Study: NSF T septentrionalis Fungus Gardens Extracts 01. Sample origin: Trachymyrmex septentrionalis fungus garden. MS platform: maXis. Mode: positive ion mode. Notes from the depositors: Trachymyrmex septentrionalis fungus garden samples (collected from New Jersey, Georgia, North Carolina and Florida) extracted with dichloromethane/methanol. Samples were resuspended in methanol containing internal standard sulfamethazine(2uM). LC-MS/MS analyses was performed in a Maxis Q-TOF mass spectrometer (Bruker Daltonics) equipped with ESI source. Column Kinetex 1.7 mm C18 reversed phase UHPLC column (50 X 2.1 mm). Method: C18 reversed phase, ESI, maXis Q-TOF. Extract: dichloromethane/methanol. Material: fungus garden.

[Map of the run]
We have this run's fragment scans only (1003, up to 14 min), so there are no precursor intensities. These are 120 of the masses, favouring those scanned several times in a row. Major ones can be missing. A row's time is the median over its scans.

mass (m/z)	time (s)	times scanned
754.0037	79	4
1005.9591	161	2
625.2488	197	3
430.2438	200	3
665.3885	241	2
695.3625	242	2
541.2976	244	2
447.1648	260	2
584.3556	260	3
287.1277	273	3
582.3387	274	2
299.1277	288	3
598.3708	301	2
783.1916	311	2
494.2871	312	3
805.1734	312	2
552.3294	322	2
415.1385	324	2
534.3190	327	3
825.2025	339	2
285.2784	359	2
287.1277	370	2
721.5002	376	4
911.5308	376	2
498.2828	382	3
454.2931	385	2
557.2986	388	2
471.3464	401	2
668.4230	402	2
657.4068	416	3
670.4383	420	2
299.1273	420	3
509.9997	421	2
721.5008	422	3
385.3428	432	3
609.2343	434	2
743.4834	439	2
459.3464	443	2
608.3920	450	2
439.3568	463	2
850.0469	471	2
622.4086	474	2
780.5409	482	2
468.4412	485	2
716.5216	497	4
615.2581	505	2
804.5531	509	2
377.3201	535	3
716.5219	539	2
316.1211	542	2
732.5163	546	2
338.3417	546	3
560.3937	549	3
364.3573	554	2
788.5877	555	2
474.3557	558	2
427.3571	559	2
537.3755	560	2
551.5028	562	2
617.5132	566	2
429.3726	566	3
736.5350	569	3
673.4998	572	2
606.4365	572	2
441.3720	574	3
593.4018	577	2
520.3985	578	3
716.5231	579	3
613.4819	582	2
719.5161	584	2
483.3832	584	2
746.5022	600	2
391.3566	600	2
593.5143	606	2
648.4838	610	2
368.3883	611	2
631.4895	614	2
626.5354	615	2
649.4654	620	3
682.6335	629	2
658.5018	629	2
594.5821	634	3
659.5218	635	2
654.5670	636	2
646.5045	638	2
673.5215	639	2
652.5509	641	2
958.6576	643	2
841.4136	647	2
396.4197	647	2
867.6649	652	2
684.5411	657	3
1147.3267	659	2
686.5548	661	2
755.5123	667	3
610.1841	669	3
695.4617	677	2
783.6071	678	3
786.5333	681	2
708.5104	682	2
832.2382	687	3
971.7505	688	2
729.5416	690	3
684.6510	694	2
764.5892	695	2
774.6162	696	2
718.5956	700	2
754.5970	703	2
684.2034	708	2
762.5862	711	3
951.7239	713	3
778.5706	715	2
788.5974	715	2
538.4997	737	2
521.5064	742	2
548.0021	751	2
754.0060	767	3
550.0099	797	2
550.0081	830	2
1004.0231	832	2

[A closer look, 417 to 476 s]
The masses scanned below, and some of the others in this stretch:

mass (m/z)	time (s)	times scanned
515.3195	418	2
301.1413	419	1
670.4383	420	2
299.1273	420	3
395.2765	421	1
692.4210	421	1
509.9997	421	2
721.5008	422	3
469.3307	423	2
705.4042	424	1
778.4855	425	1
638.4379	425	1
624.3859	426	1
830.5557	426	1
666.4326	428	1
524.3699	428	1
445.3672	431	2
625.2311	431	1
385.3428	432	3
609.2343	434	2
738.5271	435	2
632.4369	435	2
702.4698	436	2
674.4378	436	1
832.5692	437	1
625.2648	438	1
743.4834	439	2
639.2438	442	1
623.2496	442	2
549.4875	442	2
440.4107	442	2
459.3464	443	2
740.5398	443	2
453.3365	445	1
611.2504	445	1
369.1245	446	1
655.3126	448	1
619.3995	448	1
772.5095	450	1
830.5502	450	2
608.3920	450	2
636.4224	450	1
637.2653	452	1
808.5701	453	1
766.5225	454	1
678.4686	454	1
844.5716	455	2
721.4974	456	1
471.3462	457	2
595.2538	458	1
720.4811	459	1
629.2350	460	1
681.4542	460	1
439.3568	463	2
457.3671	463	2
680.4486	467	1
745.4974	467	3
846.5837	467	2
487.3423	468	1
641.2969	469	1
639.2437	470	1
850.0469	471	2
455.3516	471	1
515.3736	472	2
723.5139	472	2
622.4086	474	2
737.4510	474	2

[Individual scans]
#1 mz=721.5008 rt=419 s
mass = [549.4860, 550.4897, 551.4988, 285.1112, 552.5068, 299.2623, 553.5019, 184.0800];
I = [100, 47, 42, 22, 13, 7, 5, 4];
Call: Tentative composition C38H74O10P+.
Annotated peaks: m/z 285.1112 C17H17O4+ | m/z 549.4860 C35H65O4+

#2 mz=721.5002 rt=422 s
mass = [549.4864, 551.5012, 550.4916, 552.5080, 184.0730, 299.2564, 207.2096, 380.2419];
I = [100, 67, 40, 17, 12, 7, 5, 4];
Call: C38H74O10P+; most likely C38H73O10P as [M+H]+. No structure assigned. Class: Glycerophospholipids.
Annotated peaks: m/z 207.2096 C15H27+ | m/z 299.2564 C18H35O3+ | m/z 549.4864 C35H65O4+ | m/z 551.5012 C35H67O4+

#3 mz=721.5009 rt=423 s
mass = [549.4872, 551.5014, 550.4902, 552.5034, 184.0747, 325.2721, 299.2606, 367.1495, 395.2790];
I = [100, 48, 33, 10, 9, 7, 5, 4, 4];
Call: C38H74O10P+; most likely C38H73O10P as [M+H]+. No structure assigned. Class: Glycerophospholipids.
Annotated peaks: m/z 325.2721 C20H37O3+ | m/z 395.2790 C23H39O5+ | m/z 549.4872 C35H65O4+ | m/z 551.5014 C35H67O4+

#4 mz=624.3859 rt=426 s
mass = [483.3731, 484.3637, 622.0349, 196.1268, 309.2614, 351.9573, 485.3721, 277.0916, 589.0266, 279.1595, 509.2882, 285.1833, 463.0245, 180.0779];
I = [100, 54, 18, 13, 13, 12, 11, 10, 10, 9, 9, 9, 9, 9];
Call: Tentative composition C30H59NO10P+.

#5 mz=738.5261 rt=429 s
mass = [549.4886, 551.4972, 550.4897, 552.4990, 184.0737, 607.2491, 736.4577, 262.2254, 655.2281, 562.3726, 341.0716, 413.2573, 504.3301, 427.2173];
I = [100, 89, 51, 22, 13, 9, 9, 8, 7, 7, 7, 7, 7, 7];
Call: Tentative composition C38H77NO10P+. Class: Glycerophospholipids.
Annotated peaks: m/z 184.0737 C5H15NO4P+ | m/z 504.3301 C22H51NO9P+ | m/z 549.4886 C35H65O4+ | m/z 562.3726 C25H57NO10P+

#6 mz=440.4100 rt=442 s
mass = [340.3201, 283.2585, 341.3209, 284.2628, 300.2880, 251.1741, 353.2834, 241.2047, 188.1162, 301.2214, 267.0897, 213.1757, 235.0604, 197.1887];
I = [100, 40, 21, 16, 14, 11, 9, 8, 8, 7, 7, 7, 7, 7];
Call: Tentative composition C27H54NO3+.
Annotated peaks: m/z 300.2880 C18H38NO2+ | m/z 340.3201 C21H42NO2+

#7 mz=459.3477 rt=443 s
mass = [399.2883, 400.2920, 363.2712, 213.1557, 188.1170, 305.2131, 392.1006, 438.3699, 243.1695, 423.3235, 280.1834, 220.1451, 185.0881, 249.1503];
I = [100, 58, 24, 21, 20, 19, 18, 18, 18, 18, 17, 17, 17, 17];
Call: Tentative composition C29H47O4+. Much of the strong signal is not assigned to this ion.

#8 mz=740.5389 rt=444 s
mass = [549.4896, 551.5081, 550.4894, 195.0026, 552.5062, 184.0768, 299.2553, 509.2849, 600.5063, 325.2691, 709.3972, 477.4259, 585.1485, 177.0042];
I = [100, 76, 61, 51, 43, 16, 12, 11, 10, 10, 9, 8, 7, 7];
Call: Tentative composition C38H79NO10P+. A better scan would help confirm this.

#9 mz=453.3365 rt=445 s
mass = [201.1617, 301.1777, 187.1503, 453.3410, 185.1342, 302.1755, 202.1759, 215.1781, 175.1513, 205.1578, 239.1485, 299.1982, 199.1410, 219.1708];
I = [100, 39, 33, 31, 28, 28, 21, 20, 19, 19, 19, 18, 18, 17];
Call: The ion is C30H45O3+. Much of the strong signal is not assigned to this ion.

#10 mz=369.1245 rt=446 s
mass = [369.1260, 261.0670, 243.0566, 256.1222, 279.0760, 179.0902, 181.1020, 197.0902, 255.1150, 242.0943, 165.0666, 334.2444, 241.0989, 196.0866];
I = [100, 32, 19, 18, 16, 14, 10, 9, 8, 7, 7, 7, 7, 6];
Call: [M+H]+ of C21H21O4P; probably Tri-o-tolyl phosphate, Cc1ccccc1OP(=O)(Oc1ccccc1C)Oc1ccccc1C or a near isomer.

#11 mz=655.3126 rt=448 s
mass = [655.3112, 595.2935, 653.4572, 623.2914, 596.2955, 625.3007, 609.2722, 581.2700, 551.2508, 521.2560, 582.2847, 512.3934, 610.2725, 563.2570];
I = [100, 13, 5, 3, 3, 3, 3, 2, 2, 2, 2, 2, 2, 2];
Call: Tentative composition C37H43N4O7+. Class: Tetrapyrroles and derivatives.
Candidates for C37H42N4O7 [M+H]+, with the chance of each: C=Cc1c2[nH]c(c1C)C=C1NC(=C(C(=O)C(=O)OC)c3[nH]c(c(C)c3C(=O)OC)C=c3[nH]c(c(C)c3CC)=C2)C(CCC(=O)OC)C1C 0.15 | C=Cc1c(C)c2cc3[nH]c(cc4nc(c(CC(=O)OC)c5nc(cc1[nH]2)C(C)=C5C(=O)OC)C(CCC(=O)OC)C4C)c(C)c3CCO 0.05 | other 0.80
Annotated peaks: m/z 551.2508 C29H35N4O7+ | m/z 582.2847 C36H40NO6+ (CH3N3O lost) | m/z 595.2935 C35H39N4O5+ (C2H4O2 lost) | m/z 609.2722 C35H37N4O6+ (C2H6O lost) | m/z 625.3007 C36H41N4O6+ (CH2O lost) | m/z 655.3112 C37H43N4O7+ precursor

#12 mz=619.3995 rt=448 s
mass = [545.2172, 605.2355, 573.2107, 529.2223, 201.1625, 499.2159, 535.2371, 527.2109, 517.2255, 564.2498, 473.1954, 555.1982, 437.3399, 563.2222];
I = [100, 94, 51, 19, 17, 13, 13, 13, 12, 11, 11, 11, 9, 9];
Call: The ion is C39H55O6+. A better scan would help confirm this. Much of the strong signal is not assigned to this ion.

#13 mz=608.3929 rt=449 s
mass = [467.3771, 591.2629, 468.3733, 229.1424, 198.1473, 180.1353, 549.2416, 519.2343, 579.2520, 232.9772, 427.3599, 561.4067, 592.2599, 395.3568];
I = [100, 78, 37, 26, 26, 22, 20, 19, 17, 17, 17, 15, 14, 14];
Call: Tentative composition C30H59NO9P+. A better scan would help confirm this.

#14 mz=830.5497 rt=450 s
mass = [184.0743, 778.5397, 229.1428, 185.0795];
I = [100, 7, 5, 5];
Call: Tentative composition C44H81NO11P+. A better scan would help confirm this.

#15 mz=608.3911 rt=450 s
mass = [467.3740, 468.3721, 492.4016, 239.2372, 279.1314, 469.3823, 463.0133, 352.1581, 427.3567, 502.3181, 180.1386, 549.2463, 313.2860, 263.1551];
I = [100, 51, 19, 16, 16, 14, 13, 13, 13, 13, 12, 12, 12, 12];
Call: Tentative composition C30H59NO9P+. Class: Glycerophospholipids.
Annotated peaks: m/z 180.1386 C11H18NO+ | m/z 239.2372 C16H31O+ | m/z 427.3567 C29H47O2+ | m/z 467.3740 C28H51O5+ | m/z 469.3823 C28H54O3P+

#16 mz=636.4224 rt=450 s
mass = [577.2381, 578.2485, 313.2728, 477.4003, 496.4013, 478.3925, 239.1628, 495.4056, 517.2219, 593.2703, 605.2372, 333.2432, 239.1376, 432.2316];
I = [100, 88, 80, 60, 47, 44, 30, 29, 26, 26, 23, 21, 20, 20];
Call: Tentative composition C32H63NO9P+. A better scan would help confirm this.

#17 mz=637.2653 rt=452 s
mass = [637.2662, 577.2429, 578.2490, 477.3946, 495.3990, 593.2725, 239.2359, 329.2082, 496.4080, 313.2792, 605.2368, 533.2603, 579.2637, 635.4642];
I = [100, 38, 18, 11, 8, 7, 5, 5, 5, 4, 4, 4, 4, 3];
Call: Tentative composition C36H37N4O7+.

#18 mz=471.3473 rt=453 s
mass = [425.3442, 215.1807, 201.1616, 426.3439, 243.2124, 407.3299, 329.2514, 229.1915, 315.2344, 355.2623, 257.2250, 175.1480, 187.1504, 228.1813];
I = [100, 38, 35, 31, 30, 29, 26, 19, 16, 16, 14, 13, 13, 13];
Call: Tentative composition C30H47O4+.

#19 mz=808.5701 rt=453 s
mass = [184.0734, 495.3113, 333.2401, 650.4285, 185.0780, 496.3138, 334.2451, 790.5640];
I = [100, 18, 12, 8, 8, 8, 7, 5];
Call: C42H83NO11P+; most likely C42H82NO11P as [M+H]+. No structure assigned. Class: Glycerophospholipids.
Candidates, with the chance of each: CCCCCCCCCCCCCCCC(=O)OCC(COP(=O)([O-])OCC[N+](C)(C)C)OC(=O)CCCCCCCC1OOC(CCCCCCCC)O1 as [M+H]+ 0.39 | CCCCCCCCCCCCCCCC(=O)OCC(COP(=O)(O)OCC[N+](C)(C)C)OC(=O)CCCCCCCC1OOOC1CCCCCCCC as [M]+ 0.04 | other 0.57
Annotated peaks: m/z 184.0734 C5H15NO4P+

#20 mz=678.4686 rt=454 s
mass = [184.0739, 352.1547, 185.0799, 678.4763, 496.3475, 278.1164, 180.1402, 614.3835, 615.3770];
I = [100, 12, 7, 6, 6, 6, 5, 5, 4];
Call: Tentative composition C35H69NO9P+. Class: Glycerophospholipids.
Annotated peaks: m/z 184.0739 C5H15NO4P+ | m/z 278.1164 C18H16NO2+ | m/z 678.4763 C35H69NO9P+ precursor

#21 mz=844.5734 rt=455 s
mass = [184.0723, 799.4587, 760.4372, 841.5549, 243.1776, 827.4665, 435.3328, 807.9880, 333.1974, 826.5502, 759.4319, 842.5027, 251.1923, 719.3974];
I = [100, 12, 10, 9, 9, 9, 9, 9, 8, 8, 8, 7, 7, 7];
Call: Tentative composition C45H83NO11P+. A better scan would help confirm this.
Annotated peaks: m/z 184.0723 C5H15NO4P+ | m/z 435.3328 C23H47O7+

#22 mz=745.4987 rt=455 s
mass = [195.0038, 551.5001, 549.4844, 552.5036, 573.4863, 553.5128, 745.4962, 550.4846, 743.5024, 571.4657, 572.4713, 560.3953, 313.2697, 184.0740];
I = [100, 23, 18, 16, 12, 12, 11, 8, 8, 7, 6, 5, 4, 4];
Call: The ion is C38H75NaO10P+.

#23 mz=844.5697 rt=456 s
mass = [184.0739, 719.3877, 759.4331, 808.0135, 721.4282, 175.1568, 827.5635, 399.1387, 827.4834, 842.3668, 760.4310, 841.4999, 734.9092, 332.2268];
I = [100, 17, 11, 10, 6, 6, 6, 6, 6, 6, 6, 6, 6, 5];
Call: Tentative composition C45H83NO11P+.
Annotated peaks: m/z 184.0739 C5H15NO4P+

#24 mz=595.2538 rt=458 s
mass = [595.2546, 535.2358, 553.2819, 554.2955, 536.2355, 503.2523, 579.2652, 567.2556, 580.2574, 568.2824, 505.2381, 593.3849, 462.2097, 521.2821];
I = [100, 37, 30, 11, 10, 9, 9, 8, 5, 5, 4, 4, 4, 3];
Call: Tentative composition C34H35N4O6+.

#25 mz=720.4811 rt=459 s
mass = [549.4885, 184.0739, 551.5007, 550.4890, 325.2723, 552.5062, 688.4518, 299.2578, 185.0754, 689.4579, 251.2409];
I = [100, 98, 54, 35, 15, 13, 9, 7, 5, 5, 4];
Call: Tentatively the lipid PS 31:1 (C37H70NO10P, [M+H]+).
Annotated peaks: m/z 184.0739 C5H15NO4P+ | m/z 299.2578 C18H35O3+ | m/z 325.2723 C20H37O3+ | m/z 549.4885 C35H65O4+ | m/z 551.5007 C35H67O4+ | m/z 688.4518 C36H67NO9P+ (CH4O lost)

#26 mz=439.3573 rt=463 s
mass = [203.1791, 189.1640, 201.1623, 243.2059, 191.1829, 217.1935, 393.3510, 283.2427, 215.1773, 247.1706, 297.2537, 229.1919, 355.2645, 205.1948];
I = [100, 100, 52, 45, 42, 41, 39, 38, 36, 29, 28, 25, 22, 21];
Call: The ion is C30H47O2+.

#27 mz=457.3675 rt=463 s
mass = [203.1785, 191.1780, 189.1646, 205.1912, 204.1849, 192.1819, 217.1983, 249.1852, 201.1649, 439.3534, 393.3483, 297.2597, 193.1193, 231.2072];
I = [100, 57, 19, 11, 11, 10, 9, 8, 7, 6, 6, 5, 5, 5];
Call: The ion is C30H49O3+. A better scan would help confirm this.
Annotated peaks: m/z 189.1646 C14H21+ | m/z 203.1785 C15H23+ | m/z 249.1852 C16H25O2+

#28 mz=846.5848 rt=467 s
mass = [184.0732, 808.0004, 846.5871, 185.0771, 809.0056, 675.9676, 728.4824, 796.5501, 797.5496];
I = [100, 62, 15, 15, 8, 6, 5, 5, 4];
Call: Tentative composition C45H85NO11P+.
Annotated peaks: m/z 184.0732 C5H15NO4P+ | m/z 728.4824 C39H71NO9P+ | m/z 796.5501 C44H79NO9P+ | m/z 846.5871 C45H85NO11P+ precursor

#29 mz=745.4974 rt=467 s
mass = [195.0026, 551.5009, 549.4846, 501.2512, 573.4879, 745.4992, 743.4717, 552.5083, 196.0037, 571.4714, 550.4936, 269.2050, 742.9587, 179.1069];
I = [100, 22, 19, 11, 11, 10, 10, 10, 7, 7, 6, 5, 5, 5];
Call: Tentative composition C38H75NaO10P+.
Annotated peaks: m/z 179.1069 C11H15O2+ | m/z 195.0026 C3H9NaO6P+ | m/z 573.4879 C37H65O4+ | m/z 745.4992 C38H75NaO10P+ precursor

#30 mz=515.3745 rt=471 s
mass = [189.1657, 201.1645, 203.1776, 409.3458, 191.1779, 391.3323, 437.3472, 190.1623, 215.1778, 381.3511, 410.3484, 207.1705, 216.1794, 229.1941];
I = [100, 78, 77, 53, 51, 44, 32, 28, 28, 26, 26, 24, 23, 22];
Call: Tentative composition C32H51O5+. A better scan would help confirm this.

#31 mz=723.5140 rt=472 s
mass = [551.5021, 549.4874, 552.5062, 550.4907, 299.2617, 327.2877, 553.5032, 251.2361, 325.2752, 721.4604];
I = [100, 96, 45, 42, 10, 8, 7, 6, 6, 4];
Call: C38H76O10P+; most likely C38H75O10P as [M+H]+. No structure assigned. Class: Glycerophospholipids. A better scan would help confirm this.
Annotated peaks: m/z 251.2361 C17H31O+ | m/z 327.2877 C20H39O3+ | m/z 549.4874 C35H65O4+ | m/z 551.5021 C35H67O4+

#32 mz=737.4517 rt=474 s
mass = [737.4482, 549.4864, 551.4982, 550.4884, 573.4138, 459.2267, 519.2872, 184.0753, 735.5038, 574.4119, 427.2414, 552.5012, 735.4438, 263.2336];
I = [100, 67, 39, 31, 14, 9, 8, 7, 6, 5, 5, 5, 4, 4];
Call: Tentative composition C39H71KO8P+. This ion alone may not settle the call.
Annotated peaks: m/z 459.2267 C21H41KO6P+ | m/z 549.4864 C35H65O4+ | m/z 737.4482 C39H71KO8P+ precursor

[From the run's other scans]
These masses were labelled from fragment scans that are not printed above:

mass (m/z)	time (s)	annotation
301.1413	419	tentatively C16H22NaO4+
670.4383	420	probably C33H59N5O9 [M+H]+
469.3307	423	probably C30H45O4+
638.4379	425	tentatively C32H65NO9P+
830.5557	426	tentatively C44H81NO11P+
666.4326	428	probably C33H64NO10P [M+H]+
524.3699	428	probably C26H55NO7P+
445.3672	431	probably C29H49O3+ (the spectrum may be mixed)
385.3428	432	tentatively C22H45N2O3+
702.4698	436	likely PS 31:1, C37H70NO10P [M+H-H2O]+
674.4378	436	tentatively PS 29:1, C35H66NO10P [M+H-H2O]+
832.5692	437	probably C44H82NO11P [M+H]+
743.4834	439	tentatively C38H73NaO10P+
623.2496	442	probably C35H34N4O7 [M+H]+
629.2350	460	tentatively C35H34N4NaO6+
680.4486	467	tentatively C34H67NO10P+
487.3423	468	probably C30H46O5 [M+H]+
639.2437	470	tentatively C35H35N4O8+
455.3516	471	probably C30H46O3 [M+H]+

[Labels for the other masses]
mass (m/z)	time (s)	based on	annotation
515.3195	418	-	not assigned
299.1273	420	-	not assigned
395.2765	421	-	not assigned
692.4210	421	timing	probably [M+Na]+ of the molecule that gives 670.4383 (C33H59N5O9)
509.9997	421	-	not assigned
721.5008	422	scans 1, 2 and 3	probably C38H73O10P [M+H]+
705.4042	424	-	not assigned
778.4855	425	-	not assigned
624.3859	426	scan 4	tentatively C30H59NO10P+
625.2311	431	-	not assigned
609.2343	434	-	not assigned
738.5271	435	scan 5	tentatively C38H77NO10P+
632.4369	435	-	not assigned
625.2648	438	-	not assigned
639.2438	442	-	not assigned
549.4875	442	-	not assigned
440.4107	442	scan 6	tentatively C27H54NO3+
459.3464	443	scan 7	tentatively C29H47O4+ (the spectrum may be mixed)
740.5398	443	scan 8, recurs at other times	tentatively C38H79NO10P+ (perhaps background, or a peak's tail)
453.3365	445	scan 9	probably C30H45O3+ (the spectrum may be mixed)
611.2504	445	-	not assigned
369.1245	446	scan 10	likely Tri-o-tolyl phosphate or an isomer, C21H21O4P [M+H]+, usually a lab contaminant
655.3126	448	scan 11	tentatively C37H43N4O7+
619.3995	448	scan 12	probably C39H55O6+ (the spectrum may be mixed)
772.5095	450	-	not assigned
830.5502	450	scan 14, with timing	tentatively C44H81NO11P+, though it may just be [M+Na]+ of the molecule that gives 808.5701 (C42H82NO11P)
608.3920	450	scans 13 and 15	tentatively C30H59NO9P+
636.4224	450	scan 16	tentatively C32H63NO9P+
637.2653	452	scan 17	tentatively C36H37N4O7+
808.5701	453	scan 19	probably C42H82NO11P [M+H]+
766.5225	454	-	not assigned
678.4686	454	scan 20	tentatively C35H69NO9P+
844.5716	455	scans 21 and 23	tentatively C45H83NO11P+
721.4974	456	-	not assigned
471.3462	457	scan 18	tentatively C30H47O4+
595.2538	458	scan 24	tentatively C34H35N4O6+
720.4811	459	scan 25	tentatively PS 31:1, C37H70NO10P [M+H]+
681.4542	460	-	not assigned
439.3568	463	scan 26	probably C30H47O2+
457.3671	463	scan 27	probably C30H49O3+
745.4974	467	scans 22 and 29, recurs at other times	probably C38H75NaO10P+ (perhaps background, or a peak's tail)
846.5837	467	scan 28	tentatively C45H85NO11P+
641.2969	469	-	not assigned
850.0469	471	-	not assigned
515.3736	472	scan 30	tentatively C32H51O5+
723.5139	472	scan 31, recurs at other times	probably C38H75O10P [M+H]+ (perhaps background, or a peak's tail)
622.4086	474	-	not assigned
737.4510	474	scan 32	tentatively C39H71KO8P+

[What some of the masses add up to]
- At 420 s, 2 masses probably come from one molecule, C33H59N5O9: 670.4383 [M+H]+ and 692.4210 [M+Na]+.